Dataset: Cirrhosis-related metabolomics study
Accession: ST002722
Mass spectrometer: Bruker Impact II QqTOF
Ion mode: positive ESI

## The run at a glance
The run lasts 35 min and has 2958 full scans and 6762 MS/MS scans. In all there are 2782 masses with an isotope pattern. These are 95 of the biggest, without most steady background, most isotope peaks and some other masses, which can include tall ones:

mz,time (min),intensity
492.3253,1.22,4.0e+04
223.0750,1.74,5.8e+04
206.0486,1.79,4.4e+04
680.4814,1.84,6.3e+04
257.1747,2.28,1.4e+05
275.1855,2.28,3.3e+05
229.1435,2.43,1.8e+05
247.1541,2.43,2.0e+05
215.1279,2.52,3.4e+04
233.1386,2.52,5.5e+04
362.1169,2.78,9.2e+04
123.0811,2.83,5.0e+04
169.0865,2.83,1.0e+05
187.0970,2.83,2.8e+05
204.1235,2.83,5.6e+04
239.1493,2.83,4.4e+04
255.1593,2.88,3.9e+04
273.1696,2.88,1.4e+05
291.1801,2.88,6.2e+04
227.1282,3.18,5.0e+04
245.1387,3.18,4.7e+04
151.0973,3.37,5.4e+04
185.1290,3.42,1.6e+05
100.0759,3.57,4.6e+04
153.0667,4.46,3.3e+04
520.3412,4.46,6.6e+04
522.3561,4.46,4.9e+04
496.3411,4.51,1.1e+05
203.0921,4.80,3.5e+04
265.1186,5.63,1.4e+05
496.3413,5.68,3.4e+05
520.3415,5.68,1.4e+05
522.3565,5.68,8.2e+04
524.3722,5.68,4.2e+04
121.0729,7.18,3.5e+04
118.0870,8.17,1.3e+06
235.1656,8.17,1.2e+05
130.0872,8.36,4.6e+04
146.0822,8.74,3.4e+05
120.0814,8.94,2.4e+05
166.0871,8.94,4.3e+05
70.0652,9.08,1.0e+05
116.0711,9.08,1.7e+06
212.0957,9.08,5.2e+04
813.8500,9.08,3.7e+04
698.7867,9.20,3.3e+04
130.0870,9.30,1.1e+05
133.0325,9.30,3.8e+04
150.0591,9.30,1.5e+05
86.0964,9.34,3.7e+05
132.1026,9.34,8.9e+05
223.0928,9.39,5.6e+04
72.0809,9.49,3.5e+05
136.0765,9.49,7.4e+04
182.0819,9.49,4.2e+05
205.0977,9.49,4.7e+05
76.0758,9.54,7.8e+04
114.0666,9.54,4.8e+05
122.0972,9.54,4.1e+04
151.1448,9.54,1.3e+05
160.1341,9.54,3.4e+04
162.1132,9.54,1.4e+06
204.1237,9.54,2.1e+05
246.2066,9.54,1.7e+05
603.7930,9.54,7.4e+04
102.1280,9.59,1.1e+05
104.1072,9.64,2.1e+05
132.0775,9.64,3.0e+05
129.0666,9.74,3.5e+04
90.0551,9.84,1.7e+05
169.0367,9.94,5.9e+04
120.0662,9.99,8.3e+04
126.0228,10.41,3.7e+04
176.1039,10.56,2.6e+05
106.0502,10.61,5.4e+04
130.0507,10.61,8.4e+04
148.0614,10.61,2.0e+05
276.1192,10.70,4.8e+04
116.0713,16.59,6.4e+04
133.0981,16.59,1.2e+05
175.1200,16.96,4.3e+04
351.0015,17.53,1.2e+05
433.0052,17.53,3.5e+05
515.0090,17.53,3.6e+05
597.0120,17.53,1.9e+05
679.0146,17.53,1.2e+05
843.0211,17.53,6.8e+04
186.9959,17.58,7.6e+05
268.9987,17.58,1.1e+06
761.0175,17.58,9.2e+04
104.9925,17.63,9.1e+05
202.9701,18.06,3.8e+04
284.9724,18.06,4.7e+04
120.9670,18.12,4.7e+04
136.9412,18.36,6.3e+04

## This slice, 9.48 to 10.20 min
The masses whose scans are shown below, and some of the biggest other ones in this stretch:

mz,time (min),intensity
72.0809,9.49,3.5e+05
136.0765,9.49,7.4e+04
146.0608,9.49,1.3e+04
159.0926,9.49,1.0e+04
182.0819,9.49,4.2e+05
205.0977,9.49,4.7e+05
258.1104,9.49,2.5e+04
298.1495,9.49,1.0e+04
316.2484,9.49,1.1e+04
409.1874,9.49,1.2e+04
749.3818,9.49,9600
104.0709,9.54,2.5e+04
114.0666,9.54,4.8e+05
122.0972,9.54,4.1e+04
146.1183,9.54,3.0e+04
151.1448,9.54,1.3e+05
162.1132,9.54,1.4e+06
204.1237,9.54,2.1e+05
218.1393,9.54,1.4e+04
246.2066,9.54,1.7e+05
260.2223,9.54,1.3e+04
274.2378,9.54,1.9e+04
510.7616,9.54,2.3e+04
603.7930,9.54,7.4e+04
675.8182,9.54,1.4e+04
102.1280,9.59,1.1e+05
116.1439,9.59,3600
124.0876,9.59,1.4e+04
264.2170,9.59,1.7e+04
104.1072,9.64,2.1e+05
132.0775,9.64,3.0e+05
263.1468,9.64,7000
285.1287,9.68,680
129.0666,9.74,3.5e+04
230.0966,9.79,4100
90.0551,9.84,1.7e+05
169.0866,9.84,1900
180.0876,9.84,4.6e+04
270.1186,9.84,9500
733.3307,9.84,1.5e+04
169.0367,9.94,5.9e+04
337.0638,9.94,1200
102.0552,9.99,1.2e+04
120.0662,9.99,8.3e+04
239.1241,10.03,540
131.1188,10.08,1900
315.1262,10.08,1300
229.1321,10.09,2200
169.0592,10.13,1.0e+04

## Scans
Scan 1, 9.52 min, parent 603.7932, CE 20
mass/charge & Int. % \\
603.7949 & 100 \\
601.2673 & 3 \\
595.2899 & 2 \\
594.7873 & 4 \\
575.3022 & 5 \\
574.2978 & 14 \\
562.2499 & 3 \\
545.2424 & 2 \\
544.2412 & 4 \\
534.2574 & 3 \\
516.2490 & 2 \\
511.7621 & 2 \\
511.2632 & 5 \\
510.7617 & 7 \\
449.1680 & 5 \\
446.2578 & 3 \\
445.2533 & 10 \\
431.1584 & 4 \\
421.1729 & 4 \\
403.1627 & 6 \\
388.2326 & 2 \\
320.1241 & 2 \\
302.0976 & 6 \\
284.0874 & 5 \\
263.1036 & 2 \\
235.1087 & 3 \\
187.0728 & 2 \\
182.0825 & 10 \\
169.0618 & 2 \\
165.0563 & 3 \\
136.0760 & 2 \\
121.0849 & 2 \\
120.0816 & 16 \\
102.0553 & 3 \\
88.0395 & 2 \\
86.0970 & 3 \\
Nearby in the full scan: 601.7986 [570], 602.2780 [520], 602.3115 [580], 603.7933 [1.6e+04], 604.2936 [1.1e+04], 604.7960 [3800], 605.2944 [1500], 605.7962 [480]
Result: Fragments with one fitting formula: 102.0553 C4H8NO2+, 88.0395 C3H6NO2+, 86.0970 C5H12N+. Often a marker: 86.0970 (leucine or isoleucine immonium); isomers are possible.

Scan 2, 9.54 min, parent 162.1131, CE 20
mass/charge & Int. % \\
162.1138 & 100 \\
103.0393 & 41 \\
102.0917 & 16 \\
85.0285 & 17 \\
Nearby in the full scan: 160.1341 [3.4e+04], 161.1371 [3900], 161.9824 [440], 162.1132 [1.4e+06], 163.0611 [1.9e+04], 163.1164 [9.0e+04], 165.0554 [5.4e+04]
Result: Composition C7H16NO3+; not identified further.
Fragment ions:
162.1138: C7H16NO3+ (precursor)
103.0393: C4H7O3+
102.0917: C5H12NO+
85.0285: C4H5O2+

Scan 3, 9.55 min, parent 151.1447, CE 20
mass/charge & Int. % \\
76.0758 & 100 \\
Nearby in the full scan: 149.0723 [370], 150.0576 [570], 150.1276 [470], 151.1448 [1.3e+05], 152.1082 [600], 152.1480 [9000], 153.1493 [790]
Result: Composition C6H19N2O2+; not identified further.
Fragment ions:
76.0758: C3H10NO+

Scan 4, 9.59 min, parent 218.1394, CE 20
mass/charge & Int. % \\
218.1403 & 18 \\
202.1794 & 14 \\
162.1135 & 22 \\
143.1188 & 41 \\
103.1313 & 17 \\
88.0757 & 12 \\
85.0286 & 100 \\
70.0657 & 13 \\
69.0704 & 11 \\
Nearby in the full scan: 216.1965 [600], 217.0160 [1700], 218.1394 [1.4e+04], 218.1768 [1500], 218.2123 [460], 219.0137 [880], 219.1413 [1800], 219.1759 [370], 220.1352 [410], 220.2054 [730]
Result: Ion formula probably C10H20NO4+.
Fragment ions:
218.1403: C10H20NO4+ (precursor)
162.1135: C7H16NO3+
88.0757: C4H10NO+
85.0286: C4H5O2+
70.0657: C4H8N+
69.0704: C5H9+

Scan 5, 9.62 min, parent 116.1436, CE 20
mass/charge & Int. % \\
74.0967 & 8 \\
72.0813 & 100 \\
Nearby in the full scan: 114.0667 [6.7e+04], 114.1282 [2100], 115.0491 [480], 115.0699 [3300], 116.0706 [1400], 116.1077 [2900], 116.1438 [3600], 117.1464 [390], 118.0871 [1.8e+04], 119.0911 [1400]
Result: Composition C7H18N+; not identified further. Class: Organonitrogen compounds. The spectrum may be mixed.
Fragment ions:
74.0967: C4H12N+
72.0813: C4H10N+

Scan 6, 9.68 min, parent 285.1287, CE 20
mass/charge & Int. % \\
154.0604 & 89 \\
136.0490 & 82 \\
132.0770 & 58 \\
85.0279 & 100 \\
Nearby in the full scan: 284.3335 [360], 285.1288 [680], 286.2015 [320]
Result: [2M+Na]+ of C4H9N3O2, probably Creatine, CN(CC(=O)O)C(=N)N. Class: Carboxylic acids and derivatives. This ion alone may not settle the call.
Fragment ions:
132.0770: C4H10N3O2+

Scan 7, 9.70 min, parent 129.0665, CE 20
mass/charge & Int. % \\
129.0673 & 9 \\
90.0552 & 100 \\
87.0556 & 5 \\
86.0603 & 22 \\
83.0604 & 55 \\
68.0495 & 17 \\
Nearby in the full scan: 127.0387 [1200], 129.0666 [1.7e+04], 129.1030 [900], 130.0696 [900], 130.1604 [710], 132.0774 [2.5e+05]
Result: Ion C5H9N2O2+, likely [M+H]+ of C5H8N2O2; structure open.
Possible structures for C5H8N2O2 [M+H]+ (probability):
2-Amino-4-cyanobutanoic acid, N#CCCC(N)C(=O)O (7%)
3-methyl-4,5-dihydro-1H-pyrazole-5-carboxylic acid, CC1=NNC(C(=O)O)C1 (4%)
1,4,5,6-tetrahydropyridazine-6-carboxylic acid, O=C(O)C1CCC=NN1 (4%)
none of these (85%)
Fragment ions:
129.0673: C5H9N2O2+ (precursor)
90.0552: C3H8NO2+
87.0556: C3H7N2O+
86.0603: C4H8NO+
83.0604: C4H7N2+
68.0495: C4H6N+

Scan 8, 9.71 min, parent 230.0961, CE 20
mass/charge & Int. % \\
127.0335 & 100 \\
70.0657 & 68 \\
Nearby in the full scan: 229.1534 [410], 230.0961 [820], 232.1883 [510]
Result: Composition C9H16N3O2S+; not identified further. This scan alone may not settle the call.
Fragment ions:
127.0335: C5H7N2S+
70.0657: C4H8N+

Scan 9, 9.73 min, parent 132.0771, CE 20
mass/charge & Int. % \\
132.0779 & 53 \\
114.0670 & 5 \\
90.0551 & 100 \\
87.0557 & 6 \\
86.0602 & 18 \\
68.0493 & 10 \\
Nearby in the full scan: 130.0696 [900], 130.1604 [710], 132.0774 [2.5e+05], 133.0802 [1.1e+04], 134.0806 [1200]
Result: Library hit: Creatine; C4H9N3O2; [M+H]+; CN(CC(=O)O)C(=N)N. A positional isomer or stereoisomer could give the same spectrum.
Fragment ions:
132.0779: C4H10N3O2+ (precursor)
114.0670: C4H8N3O+
90.0551: C3H8NO2+
87.0557: C3H7N2O+

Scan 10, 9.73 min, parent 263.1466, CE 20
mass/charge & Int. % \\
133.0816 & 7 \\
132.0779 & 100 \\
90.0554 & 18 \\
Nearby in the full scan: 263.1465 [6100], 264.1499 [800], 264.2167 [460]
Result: Appears at about the same time as scan 9, and the two masses fit one molecule, C4H9N3O2, as [M+H]+ there and [2M+H]+ here. That would make the ion C8H19N6O4+.
Fragment ions:
132.0779: C4H10N3O2+
90.0554: C3H8NO2+

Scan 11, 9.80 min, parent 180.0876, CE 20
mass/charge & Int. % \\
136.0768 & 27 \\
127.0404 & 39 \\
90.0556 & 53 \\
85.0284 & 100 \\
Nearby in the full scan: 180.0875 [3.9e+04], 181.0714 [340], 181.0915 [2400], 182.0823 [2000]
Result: Composition C6H14NO5+; not identified further.
Fragment ions:
127.0404: C6H7O3+
90.0556: C3H8NO2+
85.0284: C4H5O2+

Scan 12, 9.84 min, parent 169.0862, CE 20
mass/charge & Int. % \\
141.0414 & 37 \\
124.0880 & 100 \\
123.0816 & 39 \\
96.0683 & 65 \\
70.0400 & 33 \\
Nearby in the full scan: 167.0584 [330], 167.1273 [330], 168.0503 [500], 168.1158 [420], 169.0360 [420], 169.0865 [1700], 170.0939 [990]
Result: Ion C9H13O3+, likely [M+H]+ of C9H12O3; structure open.
Fragment ions:
123.0816: C8H11O+

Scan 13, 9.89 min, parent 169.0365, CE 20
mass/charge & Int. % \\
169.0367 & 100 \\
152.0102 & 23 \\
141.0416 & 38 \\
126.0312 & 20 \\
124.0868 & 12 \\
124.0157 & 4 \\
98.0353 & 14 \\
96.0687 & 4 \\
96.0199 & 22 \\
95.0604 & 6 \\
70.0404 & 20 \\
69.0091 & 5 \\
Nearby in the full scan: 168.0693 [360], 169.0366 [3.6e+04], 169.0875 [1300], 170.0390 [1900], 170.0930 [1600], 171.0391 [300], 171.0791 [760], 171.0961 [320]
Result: C5H4N4O3, seen as [M+H]+. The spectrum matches Uric acid, O=c1[nH]c(=O)c2[nH]c(=O)[nH]c2[nH]1 (MSI level 2). No standard was run, so an isomer is possible.
Fragment ions:
169.0367: C5H5N4O3+ (precursor)
141.0416: C4H5N4O2+
126.0312: C4H4N3O2+
124.0157: C4H2N3O2+
98.0353: C3H4N3O+
96.0199: C3H2N3O+
69.0091: C2HN2O+

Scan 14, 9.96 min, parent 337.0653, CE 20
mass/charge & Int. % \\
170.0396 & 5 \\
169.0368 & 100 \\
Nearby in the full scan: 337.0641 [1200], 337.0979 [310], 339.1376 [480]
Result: Appears at about the same time as scan 13, and the two masses fit one molecule, C5H4N4O3, as [M+H]+ there and [2M+H]+ here. [2M+H]+ of C5H4N4O3, probably Uric acid, O=c1[nH]c(=O)c2[nH]c(O)nc2[nH]1. Class: Imidazopyrimidines. This ion alone may not settle the call.
Fragment ions:
169.0368: C5H5N4O3+

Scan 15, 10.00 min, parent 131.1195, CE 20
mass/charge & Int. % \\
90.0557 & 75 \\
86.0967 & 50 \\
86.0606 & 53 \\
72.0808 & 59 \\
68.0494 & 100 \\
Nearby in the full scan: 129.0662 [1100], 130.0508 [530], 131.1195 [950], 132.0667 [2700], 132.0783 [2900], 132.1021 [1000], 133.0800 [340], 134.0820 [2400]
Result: Ion formula probably C6H15N2O+. This scan alone may not settle the call.
Fragment ions:
86.0967: C5H12N+
86.0606: C4H8NO+
72.0808: C4H10N+
68.0494: C4H6N+

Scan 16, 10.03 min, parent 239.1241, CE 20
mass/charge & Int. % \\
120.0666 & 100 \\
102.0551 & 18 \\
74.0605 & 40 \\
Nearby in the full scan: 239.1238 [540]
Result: Composition C8H19N2O6+; not identified further.
Fragment ions:
120.0666: C4H10NO3+
102.0551: C4H8NO2+
74.0605: C3H8NO+

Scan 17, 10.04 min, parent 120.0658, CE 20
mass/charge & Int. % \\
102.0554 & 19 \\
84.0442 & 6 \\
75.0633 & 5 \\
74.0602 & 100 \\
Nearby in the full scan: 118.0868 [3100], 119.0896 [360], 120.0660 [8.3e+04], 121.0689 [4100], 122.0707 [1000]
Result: Composition C4H10NO3+; not identified further. Possibly formed in the source.
Fragment ions:
102.0554: C4H8NO2+
84.0442: C4H6NO+
74.0602: C3H8NO+

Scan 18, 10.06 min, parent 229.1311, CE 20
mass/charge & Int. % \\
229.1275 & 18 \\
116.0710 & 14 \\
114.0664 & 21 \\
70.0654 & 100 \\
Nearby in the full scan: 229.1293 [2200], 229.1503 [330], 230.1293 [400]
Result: [M+H]+ of C9H16N4O3, probably CC1NC(=NCCCC(N)C(=O)O)N=C1O. Class: Carboxylic acids and derivatives.
Possible structures for C9H16N4O3 [M+H]+ (probability):
CC1NC(=NCCCC(N)C(=O)O)N=C1O (87%)
none of these (13%)
Fragment ions:
116.0710: C5H10NO2+ (*CCCC(N)C(=O)O)
114.0664: C4H8N3O+ (*N=C1N=C(O)C(C)N1)
70.0654: C4H8N+

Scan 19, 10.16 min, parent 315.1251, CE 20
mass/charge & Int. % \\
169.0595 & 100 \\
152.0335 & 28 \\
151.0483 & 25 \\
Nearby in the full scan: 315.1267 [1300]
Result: Composition C10H20N4NaO6+; not identified further. Class: Carboxylic acids and derivatives.

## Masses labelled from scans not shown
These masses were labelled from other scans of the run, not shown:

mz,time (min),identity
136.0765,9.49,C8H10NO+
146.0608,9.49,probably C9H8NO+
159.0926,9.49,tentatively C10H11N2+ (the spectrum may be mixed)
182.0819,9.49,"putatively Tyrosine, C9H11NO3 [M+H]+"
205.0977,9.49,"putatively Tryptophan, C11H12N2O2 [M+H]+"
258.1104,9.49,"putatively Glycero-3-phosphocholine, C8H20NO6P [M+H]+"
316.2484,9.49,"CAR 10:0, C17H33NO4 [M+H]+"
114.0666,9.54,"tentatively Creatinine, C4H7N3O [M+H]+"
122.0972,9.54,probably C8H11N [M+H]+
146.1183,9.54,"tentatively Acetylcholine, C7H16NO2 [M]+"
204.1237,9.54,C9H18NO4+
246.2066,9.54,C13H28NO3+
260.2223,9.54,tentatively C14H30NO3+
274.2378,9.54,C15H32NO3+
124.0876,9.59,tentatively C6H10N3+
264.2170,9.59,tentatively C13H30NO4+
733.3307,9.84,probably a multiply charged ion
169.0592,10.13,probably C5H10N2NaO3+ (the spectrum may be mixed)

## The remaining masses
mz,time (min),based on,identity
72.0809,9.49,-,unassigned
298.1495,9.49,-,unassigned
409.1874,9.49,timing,probably [2M+H]+ of the molecule that gives 205.0977 (putatively Tryptophan)
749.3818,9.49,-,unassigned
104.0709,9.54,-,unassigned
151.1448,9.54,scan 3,C6H19N2O2+
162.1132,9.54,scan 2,C7H16NO3+
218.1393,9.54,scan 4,tentatively C10H20NO4+
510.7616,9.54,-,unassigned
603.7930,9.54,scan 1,unassigned
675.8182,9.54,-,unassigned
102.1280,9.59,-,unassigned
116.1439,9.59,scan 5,C7H18N+ (the spectrum may be mixed)
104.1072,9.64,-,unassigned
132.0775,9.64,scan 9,"putatively Creatine, C4H9N3O2 [M+H]+"
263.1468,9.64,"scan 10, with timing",probably [2M+H]+ of the molecule that gives 132.0775 (putatively Creatine)
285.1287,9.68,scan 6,"likely Creatine, C4H9N3O2 [2M+Na]+"
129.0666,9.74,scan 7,probably C5H8N2O2 [M+H]+
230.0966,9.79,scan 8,probably C9H16N3O2S+
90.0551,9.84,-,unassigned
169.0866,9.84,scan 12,probably C9H12O3 [M+H]+
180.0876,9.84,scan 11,C6H14NO5+
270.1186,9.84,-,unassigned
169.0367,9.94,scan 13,"putatively Uric acid, C5H4N4O3 [M+H]+"
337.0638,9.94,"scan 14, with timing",probably [2M+H]+ of the molecule that gives 169.0367 (putatively Uric acid)
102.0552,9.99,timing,probably an in-source fragment of the molecule that gives 120.0662 (C4H10NO3+)
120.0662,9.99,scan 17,C4H10NO3+
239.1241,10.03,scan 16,C8H19N2O6+
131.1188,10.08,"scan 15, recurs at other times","tentatively C6H15N2O+ (perhaps background, or a peak's tail)"
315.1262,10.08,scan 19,C10H20N4NaO6+
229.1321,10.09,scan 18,"likely CC1NC(=NCCCC(N)C(=O)O)N=C1O, C9H16N4O3 [M+H]+"

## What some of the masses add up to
- At 9.49 min, 2 masses probably come from one molecule, putatively Tryptophan (C11H12N2O2): 205.0977 [M+H]+ and 409.1874 [2M+H]+.
- At 9.64 min, 2 masses probably come from one molecule, putatively Creatine (C4H9N3O2): 132.0775 [M+H]+ and 263.1468 [2M+H]+.
- At 9.94 min, 2 masses probably come from one molecule, putatively Uric acid (C5H4N4O3): 169.0367 [M+H]+ and 337.0638 [2M+H]+.